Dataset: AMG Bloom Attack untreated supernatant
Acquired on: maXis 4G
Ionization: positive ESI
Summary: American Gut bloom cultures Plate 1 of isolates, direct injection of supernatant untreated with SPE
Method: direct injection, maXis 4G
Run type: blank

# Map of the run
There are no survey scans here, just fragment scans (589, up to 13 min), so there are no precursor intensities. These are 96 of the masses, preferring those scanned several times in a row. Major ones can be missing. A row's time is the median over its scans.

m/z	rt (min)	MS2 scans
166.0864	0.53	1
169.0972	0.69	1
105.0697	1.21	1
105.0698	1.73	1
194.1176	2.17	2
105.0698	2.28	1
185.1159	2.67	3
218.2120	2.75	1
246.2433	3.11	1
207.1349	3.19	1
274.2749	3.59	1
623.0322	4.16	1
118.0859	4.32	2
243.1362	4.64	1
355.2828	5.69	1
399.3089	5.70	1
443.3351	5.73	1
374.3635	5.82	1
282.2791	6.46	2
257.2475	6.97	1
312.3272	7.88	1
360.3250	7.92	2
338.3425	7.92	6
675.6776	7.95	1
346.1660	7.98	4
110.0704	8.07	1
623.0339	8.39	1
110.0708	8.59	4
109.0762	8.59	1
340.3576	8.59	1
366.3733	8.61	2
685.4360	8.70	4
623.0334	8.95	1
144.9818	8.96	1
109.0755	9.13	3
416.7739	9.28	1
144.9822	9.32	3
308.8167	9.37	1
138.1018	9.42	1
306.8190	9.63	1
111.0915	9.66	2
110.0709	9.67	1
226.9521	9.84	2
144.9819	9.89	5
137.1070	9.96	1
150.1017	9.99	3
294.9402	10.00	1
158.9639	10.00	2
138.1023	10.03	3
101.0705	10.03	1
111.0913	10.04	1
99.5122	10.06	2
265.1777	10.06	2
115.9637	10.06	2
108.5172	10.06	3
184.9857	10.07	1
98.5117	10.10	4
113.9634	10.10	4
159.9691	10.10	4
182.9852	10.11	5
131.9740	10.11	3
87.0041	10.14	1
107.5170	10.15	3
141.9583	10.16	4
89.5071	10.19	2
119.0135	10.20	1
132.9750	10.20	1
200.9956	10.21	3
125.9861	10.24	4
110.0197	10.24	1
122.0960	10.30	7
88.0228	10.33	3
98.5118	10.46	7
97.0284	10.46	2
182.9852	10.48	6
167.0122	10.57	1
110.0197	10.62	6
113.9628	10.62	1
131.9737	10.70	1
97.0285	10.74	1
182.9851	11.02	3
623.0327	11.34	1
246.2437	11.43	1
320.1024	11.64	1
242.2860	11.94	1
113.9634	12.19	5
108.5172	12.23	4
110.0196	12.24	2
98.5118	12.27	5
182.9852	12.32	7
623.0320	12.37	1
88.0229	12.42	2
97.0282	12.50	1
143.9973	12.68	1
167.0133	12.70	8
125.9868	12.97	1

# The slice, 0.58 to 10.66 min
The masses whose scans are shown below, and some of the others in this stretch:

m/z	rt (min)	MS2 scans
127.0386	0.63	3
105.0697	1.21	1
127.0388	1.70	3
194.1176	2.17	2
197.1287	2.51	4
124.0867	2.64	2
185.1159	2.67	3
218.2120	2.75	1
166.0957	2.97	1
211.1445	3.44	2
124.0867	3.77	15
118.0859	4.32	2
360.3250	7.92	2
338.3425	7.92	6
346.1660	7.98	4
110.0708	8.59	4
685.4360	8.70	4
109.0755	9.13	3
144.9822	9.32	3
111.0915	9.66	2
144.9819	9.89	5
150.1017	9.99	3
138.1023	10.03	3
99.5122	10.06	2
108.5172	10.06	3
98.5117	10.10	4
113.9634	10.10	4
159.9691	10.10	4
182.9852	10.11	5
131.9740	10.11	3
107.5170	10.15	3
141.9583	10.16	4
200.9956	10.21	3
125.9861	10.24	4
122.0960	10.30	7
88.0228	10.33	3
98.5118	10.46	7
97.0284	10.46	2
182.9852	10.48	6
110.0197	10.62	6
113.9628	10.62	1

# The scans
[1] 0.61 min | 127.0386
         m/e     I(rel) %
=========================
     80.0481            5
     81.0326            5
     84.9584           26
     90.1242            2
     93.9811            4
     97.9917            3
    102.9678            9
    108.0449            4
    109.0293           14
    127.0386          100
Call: Ion formula C6H7O3+; adduct and structure open.

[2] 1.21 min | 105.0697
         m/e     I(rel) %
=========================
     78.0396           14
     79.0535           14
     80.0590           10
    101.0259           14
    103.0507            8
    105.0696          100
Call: Ion formula probably C8H9+. The call may need more than this one scan.

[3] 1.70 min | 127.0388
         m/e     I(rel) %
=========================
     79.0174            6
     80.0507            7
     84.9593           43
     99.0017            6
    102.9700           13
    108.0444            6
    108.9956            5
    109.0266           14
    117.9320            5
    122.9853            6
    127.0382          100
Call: Ion formula probably C6H7O3+. A better scan would help confirm this.

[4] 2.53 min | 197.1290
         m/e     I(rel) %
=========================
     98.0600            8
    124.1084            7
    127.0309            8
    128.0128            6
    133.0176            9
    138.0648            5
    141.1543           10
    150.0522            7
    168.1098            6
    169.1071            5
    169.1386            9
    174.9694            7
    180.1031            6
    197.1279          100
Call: Ion formula probably C10H17N2O2+.

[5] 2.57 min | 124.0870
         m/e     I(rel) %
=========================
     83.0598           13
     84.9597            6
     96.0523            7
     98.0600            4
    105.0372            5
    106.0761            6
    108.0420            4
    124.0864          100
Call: Ion formula C6H10N3+; adduct and structure open.

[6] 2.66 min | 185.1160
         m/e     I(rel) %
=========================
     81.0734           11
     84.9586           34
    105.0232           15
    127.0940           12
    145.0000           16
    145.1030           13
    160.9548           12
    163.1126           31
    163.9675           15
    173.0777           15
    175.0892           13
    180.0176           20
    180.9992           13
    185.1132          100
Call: No confident formula. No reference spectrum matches.

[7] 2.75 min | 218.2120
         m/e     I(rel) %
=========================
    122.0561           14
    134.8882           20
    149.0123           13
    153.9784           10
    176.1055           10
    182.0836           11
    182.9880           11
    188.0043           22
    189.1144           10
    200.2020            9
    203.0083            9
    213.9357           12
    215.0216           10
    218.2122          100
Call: Ion formula probably C12H28NO2+.

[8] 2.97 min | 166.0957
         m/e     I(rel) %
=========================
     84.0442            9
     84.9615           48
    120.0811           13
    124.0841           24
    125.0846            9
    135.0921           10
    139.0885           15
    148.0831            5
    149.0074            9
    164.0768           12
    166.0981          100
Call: Losses from the precursor: C2H2O to 124.0841. Small ions: 84.0442 C4H6NO+. No confident formula. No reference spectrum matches.

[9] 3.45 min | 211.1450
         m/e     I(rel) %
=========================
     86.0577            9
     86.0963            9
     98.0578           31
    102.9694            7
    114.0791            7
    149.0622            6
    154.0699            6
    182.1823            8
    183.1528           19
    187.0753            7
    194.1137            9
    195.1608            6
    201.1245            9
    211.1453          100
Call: Ion formula probably C11H19N2O2+.

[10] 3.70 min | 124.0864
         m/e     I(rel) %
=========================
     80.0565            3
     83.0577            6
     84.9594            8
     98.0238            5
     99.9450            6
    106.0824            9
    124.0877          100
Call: Ion formula C6H10N3+; adduct and structure open. A better scan would help confirm this.

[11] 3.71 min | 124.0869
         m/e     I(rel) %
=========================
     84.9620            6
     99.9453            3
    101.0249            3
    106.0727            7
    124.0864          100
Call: Ion formula C6H10N3+; adduct and structure open. A better scan would help confirm this.

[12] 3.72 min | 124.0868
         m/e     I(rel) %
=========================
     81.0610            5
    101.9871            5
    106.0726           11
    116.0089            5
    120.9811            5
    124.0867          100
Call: Ion formula C6H10N3+; adduct and structure open. A better scan would help confirm this.

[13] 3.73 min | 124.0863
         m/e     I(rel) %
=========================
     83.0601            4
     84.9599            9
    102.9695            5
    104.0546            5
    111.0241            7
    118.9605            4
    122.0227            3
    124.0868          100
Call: Ion formula probably C6H10N3+. A better scan would help confirm this.

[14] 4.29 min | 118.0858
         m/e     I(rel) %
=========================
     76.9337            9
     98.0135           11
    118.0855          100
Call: Ion formula probably C5H12NO2+. A better scan would help confirm this.

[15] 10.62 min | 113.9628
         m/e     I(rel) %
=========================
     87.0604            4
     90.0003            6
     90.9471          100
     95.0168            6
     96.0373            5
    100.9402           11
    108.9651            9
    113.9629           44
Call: Likely inorganic or metal-containing ion.

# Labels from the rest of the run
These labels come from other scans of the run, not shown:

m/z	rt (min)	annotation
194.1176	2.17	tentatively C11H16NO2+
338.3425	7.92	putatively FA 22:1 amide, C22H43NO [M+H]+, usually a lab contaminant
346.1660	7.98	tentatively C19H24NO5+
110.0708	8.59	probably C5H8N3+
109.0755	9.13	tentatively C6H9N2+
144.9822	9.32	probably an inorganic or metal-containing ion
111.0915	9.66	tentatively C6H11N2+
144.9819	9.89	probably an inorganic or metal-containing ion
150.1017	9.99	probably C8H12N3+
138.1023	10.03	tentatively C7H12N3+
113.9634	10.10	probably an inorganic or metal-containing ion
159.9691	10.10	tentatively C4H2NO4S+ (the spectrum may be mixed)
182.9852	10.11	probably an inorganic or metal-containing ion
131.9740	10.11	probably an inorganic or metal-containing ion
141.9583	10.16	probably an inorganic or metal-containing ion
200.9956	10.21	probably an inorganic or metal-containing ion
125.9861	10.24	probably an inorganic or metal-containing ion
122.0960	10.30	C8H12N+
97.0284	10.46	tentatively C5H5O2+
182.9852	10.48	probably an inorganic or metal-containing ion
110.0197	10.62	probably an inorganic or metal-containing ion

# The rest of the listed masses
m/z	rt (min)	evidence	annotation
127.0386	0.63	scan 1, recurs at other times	probably C6H7O3+ (perhaps background, or a peak's tail)
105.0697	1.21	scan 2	tentatively C8H9+
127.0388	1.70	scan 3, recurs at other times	tentatively C6H7O3+ (perhaps background, or a peak's tail)
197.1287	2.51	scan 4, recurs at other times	tentatively C10H17N2O2+ (perhaps background, or a peak's tail)
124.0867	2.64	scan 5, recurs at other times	probably C6H10N3+ (perhaps background, or a peak's tail)
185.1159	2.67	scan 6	not assigned
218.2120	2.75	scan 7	tentatively C12H28NO2+
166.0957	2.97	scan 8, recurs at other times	not assigned (perhaps background, or a peak's tail)
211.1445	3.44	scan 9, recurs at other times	tentatively C11H19N2O2+ (perhaps background, or a peak's tail)
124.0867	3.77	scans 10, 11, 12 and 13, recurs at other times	probably C6H10N3+ (perhaps background, or a peak's tail)
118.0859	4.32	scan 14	tentatively C5H12NO2+
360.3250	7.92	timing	probably [M+Na]+ of the molecule that gives 338.3425 (putatively FA 22:1 amide), usually a lab contaminant
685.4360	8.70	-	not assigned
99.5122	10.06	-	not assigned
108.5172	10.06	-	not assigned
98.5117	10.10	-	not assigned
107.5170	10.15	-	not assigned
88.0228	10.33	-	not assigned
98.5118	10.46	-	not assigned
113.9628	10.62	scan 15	probably an inorganic or metal-containing ion

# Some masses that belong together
- At 7.92 min, 2 masses probably come from one molecule, putatively FA 22:1 amide (C22H43NO), usually a lab contaminant: 338.3425 [M+H]+ and 360.3250 [M+Na]+.